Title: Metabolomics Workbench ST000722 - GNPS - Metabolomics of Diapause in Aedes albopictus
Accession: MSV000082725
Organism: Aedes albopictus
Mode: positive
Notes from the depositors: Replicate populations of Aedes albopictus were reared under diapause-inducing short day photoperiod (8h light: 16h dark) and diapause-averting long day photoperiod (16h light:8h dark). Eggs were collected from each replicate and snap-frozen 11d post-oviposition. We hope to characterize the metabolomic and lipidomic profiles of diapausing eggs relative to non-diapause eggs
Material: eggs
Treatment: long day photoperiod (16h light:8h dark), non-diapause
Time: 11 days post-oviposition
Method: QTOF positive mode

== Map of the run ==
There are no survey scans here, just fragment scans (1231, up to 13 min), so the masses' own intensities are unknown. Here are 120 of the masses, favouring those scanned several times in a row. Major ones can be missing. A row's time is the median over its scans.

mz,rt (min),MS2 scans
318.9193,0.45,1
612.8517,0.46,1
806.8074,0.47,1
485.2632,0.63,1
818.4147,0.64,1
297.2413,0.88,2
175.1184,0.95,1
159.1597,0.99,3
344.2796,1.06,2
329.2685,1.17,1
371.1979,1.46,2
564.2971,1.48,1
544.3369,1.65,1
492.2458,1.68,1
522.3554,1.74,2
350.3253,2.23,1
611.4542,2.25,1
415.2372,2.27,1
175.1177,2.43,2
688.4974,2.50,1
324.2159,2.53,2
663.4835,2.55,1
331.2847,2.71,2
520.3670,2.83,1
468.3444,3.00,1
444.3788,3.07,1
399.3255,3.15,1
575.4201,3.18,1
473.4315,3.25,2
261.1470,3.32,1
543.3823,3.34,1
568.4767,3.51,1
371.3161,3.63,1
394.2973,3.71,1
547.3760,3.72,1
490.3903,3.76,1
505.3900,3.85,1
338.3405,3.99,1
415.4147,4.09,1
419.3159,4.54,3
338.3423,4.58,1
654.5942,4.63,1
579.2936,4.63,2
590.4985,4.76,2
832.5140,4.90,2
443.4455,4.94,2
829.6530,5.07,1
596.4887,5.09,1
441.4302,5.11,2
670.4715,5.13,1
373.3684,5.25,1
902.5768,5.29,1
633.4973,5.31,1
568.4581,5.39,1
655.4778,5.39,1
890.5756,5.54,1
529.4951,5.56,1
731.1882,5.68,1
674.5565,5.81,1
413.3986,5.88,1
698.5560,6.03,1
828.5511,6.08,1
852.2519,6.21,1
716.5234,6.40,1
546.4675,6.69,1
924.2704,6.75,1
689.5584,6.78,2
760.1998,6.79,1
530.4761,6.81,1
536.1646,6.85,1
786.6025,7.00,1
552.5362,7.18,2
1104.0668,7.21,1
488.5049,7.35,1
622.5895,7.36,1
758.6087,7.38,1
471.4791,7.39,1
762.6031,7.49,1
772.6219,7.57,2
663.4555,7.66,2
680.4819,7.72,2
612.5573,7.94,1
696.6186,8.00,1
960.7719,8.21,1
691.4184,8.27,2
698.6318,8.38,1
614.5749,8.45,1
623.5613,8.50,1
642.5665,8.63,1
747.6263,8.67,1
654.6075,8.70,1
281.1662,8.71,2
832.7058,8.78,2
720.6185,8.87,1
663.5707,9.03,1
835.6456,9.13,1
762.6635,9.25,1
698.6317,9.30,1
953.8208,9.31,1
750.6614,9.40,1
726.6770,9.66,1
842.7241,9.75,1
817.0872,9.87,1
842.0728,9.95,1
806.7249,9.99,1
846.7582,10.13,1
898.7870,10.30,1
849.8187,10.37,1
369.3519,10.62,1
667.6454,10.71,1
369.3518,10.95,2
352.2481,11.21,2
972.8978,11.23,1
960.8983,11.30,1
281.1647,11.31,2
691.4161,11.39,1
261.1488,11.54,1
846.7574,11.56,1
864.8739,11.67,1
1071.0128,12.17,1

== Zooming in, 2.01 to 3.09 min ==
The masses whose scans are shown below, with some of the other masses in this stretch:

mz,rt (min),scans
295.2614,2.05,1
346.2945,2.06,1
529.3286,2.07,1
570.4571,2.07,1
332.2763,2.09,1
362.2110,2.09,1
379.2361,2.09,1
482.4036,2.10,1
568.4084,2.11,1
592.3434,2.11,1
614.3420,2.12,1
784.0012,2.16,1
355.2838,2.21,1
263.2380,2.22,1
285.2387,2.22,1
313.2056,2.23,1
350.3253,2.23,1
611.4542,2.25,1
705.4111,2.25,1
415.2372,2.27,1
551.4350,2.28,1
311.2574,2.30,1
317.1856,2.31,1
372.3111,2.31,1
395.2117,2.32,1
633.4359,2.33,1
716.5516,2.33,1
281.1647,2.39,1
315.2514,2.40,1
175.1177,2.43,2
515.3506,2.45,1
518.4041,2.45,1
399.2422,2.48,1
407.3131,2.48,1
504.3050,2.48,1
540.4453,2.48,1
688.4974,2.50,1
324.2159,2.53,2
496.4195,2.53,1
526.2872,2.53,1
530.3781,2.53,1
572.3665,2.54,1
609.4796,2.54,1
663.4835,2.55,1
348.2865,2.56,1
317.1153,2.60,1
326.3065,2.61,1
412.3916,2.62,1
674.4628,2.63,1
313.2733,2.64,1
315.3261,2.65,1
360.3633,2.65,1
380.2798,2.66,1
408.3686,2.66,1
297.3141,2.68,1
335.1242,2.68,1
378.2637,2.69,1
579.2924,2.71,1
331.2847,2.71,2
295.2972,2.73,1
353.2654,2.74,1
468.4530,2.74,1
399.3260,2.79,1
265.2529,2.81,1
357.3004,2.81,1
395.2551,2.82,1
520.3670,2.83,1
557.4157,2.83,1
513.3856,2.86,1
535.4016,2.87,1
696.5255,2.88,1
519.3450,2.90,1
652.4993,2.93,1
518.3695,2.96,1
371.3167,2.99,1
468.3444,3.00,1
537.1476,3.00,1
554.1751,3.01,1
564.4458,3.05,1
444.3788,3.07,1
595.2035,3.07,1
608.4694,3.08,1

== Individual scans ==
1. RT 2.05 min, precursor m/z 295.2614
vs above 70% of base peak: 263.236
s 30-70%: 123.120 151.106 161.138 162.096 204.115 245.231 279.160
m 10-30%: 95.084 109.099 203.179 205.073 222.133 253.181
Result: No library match. Formula: undetermined.

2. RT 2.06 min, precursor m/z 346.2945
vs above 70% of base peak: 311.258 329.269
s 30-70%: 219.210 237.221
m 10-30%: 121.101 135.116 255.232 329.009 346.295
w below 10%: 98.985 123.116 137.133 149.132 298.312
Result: Ion C19H40NO4+, likely [M+NH4]+ of C19H36O4; structure open. Class: Glycerolipids.
Peak assignments:
346.295 C19H40NO4+ (precursor)
329.269 C19H37O4+ (loss of NH3)
311.258 C19H35O3+ (loss of H2O + NH3)
255.232 C16H31O2+ (loss of C3H9NO2)
237.221 C16H29O+
219.210 C16H27+
149.132 C11H17+
137.133 C10H17+
135.116 C10H15+
123.116 C9H15+
121.101 C9H13+

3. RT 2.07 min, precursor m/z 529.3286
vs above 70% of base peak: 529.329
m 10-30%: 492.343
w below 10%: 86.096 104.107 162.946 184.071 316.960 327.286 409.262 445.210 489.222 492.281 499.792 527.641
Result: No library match. Formula: undetermined. Small ions: 104.107 C5H14NO+, 86.096 C5H12N+. Commonly read as 104.107 (choline), though other structures fit.

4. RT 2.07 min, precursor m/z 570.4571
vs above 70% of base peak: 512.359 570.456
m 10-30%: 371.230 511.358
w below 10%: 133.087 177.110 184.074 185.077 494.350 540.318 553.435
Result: Ion C29H64NO9+, likely [M+NH4]+ of C29H60O9; structure open. Much of the strong signal is not assigned to this ion.

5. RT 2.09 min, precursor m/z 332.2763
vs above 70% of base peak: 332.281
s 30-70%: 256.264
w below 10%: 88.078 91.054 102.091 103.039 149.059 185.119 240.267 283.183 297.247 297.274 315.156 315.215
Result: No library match. Formula: undetermined. Small ions: 103.039 C4H7O3+, 91.054 C7H7+.

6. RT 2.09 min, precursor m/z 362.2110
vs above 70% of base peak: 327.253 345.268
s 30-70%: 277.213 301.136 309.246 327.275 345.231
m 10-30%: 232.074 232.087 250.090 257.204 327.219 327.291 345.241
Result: Tentative composition C24H28NO2+. This ion alone may not settle the call. Much of the strong signal is not assigned to this ion.

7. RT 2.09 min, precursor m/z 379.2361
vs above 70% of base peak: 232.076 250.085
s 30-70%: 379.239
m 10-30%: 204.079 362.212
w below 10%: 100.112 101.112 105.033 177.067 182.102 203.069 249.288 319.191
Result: [M+NH4]+ of C24H27NO2: Octocrylene, CCCCC(CC)COC(=O)C(C#N)=C(c1ccccc1)c1ccccc1. Class: Benzene and substituted derivatives.
Chance of each structure for C24H27NO2 [M+NH4]+:
Octocrylene, CCCCC(CC)COC(=O)C(C#N)=C(c1ccccc1)c1ccccc1 93%
other 7%
Peak assignments:
379.239 C24H31N2O2+ (precursor)
362.212 C24H28NO2+ (loss of NH3)
250.085 C16H12NO2+ (piece *OC(=O)C(C#N)=C(c1ccccc1)c1ccccc1)
100.112 C6H14N+

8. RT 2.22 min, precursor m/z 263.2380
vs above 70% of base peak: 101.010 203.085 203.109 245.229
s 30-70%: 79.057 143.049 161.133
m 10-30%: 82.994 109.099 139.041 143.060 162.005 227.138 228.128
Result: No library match. Formula: undetermined. Small ions: 161.133 C12H17+.

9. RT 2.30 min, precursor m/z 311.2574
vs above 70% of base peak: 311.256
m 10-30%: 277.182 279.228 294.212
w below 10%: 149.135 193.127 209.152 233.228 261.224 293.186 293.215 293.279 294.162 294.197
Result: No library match. Formula: undetermined.

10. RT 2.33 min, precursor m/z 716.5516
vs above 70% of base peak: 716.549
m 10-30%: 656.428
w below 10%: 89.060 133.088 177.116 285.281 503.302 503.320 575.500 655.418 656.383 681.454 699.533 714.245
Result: Tentative composition C36H78NO12+. This scan alone may not settle the call.

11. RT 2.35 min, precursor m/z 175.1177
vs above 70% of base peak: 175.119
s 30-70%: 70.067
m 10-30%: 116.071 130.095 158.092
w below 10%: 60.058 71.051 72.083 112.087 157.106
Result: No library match. Formula: undetermined. Precursor loses CH3NO to 130.095.

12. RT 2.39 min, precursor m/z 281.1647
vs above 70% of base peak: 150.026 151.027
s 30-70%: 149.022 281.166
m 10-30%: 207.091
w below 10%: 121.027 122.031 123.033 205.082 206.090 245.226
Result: Tentative composition C16H23O4+. The selected precursor is its M+2 isotope peak.

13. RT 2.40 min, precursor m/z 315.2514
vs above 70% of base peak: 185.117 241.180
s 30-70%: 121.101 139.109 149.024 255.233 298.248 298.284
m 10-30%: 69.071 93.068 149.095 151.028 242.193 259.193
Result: Tentative composition C18H35O4+. This scan alone may not settle the call.

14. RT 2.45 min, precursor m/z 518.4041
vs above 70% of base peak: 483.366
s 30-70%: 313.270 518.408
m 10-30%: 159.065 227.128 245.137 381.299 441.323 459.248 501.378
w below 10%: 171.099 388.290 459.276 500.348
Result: Tentative composition C28H56NO7+.
Peak assignments:
518.408 C28H56NO7+ (precursor)
501.378 C28H53O7+ (loss of NH3)
483.366 C28H51O6+ (loss of H2O + NH3)
245.137 C12H21O5+
227.128 C12H19O4+
159.065 C7H11O4+

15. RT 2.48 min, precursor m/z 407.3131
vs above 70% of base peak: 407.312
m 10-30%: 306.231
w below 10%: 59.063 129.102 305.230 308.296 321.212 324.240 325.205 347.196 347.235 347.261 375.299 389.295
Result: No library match. Formula: undetermined.

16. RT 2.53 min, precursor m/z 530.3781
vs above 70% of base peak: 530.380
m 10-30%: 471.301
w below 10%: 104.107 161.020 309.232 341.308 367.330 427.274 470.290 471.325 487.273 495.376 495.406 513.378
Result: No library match. Formula: undetermined. Precursor loses C3H9N to 471.301. Small ions: 104.107 C5H14NO+.

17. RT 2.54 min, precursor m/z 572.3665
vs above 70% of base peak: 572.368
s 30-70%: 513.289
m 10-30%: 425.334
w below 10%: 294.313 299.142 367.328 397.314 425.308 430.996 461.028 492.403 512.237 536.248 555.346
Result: Tentative composition C28H56NNaO7P+. This scan alone may not settle the call.

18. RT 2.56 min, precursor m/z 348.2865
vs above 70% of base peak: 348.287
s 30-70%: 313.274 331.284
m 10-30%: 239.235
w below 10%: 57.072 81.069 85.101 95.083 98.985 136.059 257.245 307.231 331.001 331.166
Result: Tentative composition C20H39NNaO2+. This ion alone may not settle the call.
Peak assignments:
348.287 C20H39NNaO2+ (precursor)
239.235 C16H31O+

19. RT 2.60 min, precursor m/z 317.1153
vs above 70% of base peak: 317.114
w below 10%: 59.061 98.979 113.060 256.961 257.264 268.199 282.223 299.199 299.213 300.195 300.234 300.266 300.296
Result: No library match. Formula: undetermined. Small ions: 113.060 C6H9O2+, 59.061 C2H7N2+.

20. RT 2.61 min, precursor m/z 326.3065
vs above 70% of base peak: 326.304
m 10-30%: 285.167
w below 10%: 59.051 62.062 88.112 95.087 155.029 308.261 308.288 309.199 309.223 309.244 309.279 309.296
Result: The ion is C20H40NO2+.

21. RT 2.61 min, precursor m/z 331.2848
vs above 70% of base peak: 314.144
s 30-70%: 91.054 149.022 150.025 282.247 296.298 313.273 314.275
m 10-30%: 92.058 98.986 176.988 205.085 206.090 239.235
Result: The ion is C19H39O4+.

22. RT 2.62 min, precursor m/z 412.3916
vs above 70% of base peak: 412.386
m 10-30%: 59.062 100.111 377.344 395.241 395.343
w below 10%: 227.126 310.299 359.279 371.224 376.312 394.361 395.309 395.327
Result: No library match. Formula: undetermined. Small ions: 100.111 C6H14N+.

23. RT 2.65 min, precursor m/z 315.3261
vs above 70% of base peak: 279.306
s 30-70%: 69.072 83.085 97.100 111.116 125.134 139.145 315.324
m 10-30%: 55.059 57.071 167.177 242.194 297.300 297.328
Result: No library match. Formula: undetermined. Small ions: 83.085 C6H11+.

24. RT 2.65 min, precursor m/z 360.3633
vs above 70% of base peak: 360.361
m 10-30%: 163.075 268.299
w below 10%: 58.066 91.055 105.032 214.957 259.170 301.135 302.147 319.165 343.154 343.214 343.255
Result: The ion is C25H46N+.

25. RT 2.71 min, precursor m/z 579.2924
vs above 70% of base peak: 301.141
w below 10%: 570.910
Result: Tentative composition C32H44NaO8+.
Peak assignments:
301.141 C16H22NaO4+

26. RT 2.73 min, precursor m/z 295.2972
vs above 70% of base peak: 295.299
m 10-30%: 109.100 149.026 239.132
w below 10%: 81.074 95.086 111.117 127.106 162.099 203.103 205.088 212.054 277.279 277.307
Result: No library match. Formula: undetermined. Small ions: 95.086 C7H11+.

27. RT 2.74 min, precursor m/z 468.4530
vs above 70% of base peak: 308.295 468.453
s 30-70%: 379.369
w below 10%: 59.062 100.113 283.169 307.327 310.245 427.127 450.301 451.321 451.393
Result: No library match. Tentative formulas, best first: C28H58N3O2+, score 0.47.

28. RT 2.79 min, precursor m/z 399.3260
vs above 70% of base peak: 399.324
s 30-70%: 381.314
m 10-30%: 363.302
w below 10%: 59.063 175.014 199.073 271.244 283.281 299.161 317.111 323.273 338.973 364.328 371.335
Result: The ion is C27H43O2+.

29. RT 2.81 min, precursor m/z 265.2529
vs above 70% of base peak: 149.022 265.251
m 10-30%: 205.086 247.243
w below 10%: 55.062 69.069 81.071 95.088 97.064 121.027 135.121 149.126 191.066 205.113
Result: The ion is C18H33O+. This scan alone may not settle the call.

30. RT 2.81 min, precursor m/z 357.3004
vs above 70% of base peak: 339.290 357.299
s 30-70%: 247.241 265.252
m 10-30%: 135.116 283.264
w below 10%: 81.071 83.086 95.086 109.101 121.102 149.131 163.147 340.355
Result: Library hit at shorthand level: MG 18:1 | C21H40O4 | [M+H]+. The chain is known only by its carbons and double bonds. (monoacylglycerol).
Peak assignments:
357.299 C21H41O4+ (precursor)
339.290 C21H39O3+ (loss of H2O)
283.264 C18H35O2+ (loss of C3H6O2)
265.252 C18H33O+ (loss of C3H8O3)
247.241 C18H31+
163.147 C12H19+
135.116 C10H15+
121.102 C9H13+
109.101 C8H13+
95.086 C7H11+
83.086 C6H11+
81.071 C6H9+

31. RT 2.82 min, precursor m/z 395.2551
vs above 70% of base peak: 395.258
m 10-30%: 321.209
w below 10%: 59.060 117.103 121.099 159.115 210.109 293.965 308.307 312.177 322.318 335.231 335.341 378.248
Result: Elutes with scan 30, and together they fit one molecule, C21H40O4, as [M+H]+ there and [M+K]+ here. Going by this scan only: Ion C24H36NaO3+, likely [M+Na]+ of C24H36O3; structure open.

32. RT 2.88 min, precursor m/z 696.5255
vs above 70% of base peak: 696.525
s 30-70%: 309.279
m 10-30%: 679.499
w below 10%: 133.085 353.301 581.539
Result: [M+NH4]+ of C36H70O11; a weak lead is CCCCCCCCC=CCCCCCCCC(=O)OCCOCCOCCOCCOCCOCCOCCOCCOCCO or something close to it. Class: Fatty Acyls.
Peak assignments:
696.525 C36H74NO11+ (precursor)
679.499 C36H71O11+ (loss of NH3)
309.279 C20H37O2+

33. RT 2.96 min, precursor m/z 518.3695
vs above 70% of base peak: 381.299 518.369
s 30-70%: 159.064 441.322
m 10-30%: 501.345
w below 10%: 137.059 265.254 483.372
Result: [M+NH4]+ of C27H48O8; a weak lead is 2,3-diacetyloxypropyl 12-acetyloxyoctadecanoate, CCCCCCC(CCCCCCCCCCC(=O)OCC(COC(C)=O)OC(C)=O)OC(C)=O or something close to it.
Chance of each structure for C27H48O8 [M+NH4]+:
2,3-diacetyloxypropyl 12-acetyloxyoctadecanoate, CCCCCCC(CCCCCCCCCCC(=O)OCC(COC(C)=O)OC(C)=O)OC(C)=O 39%
1,3-diacetyloxypropan-2-yl 12-acetyloxyoctadecanoate, CCCCCCC(CCCCCCCCCCC(=O)OC(COC(C)=O)COC(C)=O)OC(C)=O 7%
2,3-diacetyloxypropyl 10-acetyloxyoctadecanoate, CCCCCCCCC(CCCCCCCCC(=O)OCC(COC(C)=O)OC(C)=O)OC(C)=O 4%
other 50%
Peak assignments:
518.369 C27H52NO8+ (precursor)
441.322 C25H45O6+ (loss of C2H7NO2)
381.299 C23H41O4+
159.064 C7H11O4+

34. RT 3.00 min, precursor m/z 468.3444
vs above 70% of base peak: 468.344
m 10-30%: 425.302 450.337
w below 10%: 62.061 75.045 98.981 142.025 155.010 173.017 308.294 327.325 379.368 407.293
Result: Likely the lipid LPE O-18:0 (C23H50NO6P, [M+H]+).
Peak assignments:
468.344 C23H51NO6P+ (precursor)
450.337 C23H49NO5P+ (loss of H2O)
425.302 C21H46O6P+ (loss of C2H5N)
407.293 C21H44O5P+ (loss of C2H7NO)
327.325 C21H43O2+
308.294 C20H38NO+

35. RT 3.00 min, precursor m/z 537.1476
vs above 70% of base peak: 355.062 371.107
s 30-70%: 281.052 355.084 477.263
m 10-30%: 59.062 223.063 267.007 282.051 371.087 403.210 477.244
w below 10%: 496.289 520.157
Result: Reads as siloxane background ion. This scan alone may not settle the call.

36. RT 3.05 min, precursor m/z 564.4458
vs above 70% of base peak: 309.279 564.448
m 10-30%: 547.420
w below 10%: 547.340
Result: [M+NH4]+ of C30H58O8; probably CCCCCCCCC=CCCCCCCCC(=O)OCCOCCOCCOCCOCCOCCO or a near isomer. Class: Fatty Acyls.
Peak assignments:
564.448 C30H62NO8+ (precursor)
547.420 C30H59O8+ (loss of NH3)
309.279 C20H37O2+

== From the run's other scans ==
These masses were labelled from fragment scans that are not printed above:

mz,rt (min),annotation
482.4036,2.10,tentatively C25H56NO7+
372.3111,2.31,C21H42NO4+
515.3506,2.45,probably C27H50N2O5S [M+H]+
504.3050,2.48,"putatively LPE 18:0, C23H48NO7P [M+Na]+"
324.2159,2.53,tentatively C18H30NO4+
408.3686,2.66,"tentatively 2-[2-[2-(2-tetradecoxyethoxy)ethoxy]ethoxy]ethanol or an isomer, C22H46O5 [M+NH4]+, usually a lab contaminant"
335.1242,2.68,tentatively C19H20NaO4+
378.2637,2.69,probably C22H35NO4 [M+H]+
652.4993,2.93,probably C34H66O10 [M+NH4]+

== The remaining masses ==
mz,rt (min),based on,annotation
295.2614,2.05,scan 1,not assigned
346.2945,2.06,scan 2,probably C19H36O4 [M+NH4]+
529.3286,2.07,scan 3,not assigned
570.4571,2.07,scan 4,probably C29H60O9 [M+NH4]+ (the spectrum may be mixed)
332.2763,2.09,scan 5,not assigned
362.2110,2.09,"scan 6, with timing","probably [M+H]+ of the molecule that gives 379.2361 (Octocrylene), usually a lab contaminant"
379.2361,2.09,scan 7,"Octocrylene, C24H27NO2 [M+NH4]+, usually a lab contaminant"
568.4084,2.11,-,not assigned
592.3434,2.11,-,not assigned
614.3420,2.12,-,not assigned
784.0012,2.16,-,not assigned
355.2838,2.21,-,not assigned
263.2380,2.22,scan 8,not assigned
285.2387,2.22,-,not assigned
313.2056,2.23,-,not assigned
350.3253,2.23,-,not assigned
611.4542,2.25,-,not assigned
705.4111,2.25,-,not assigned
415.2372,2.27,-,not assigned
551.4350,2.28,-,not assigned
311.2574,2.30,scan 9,not assigned
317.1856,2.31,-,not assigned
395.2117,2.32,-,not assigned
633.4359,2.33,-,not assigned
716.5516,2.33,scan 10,tentatively C36H78NO12+
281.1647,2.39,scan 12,perhaps an isotope peak of C16H23O4+
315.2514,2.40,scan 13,tentatively C18H35O4+
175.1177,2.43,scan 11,not assigned
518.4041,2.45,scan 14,tentatively C28H56NO7+
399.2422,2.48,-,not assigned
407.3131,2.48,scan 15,not assigned
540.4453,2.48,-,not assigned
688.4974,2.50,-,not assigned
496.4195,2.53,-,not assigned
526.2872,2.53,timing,probably [M+2Na-H]+ of the molecule that gives 504.3050 (putatively LPE 18:0)
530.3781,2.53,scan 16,not assigned
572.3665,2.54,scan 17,tentatively C28H56NNaO7P+
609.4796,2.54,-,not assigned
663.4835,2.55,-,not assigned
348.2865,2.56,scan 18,tentatively C20H39NNaO2+
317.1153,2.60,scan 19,not assigned
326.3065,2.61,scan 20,probably C20H40NO2+
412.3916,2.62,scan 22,not assigned
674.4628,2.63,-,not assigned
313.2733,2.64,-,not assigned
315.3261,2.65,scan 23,not assigned
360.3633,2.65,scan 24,probably C25H46N+
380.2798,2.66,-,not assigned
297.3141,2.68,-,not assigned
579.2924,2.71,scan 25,tentatively C32H44NaO8+
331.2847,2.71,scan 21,probably C19H39O4+
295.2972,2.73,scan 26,not assigned
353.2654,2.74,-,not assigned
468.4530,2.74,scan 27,not assigned
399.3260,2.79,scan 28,probably C27H43O2+
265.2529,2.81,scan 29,probably C18H33O+
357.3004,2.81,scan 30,"putatively MG 18:1, C21H40O4 [M+H]+"
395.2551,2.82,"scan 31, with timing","probably C24H36O3 [M+Na]+, though it may just be [M+K]+ of the molecule that gives 357.3004 (putatively MG 18:1)"
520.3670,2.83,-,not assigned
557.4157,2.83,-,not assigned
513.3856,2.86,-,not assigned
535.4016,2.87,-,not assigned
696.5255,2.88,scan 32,"tentatively CCCCCCCCC=CCCCCCCCC(=O)OCCOCCOCCOCCOCCOCCOCCOCCOCCO or an isomer, C36H70O11 [M+NH4]+, usually a lab contaminant"
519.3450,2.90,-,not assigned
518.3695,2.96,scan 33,"tentatively 2,3-diacetyloxypropyl 12-acetyloxyoctadecanoate or an isomer, C27H48O8 [M+NH4]+"
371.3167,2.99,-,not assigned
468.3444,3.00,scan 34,"likely LPE O-18:0, C23H50NO6P [M+H]+"
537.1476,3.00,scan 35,probably a siloxane background ion
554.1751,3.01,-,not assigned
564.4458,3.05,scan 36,"likely CCCCCCCCC=CCCCCCCCC(=O)OCCOCCOCCOCCOCCOCCO or an isomer, C30H58O8 [M+NH4]+, usually a lab contaminant"
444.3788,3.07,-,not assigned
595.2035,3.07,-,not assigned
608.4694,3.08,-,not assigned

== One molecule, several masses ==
- At 2.09 min, 2 masses probably come from one molecule, Octocrylene (C24H27NO2), usually a lab contaminant: 379.2361 [M+NH4]+ and 362.2110 [M+H]+.
- At 2.48 min, 2 masses probably come from one molecule, putatively LPE 18:0 (C23H48NO7P): 504.3050 [M+Na]+ and 526.2872 [M+2Na-H]+.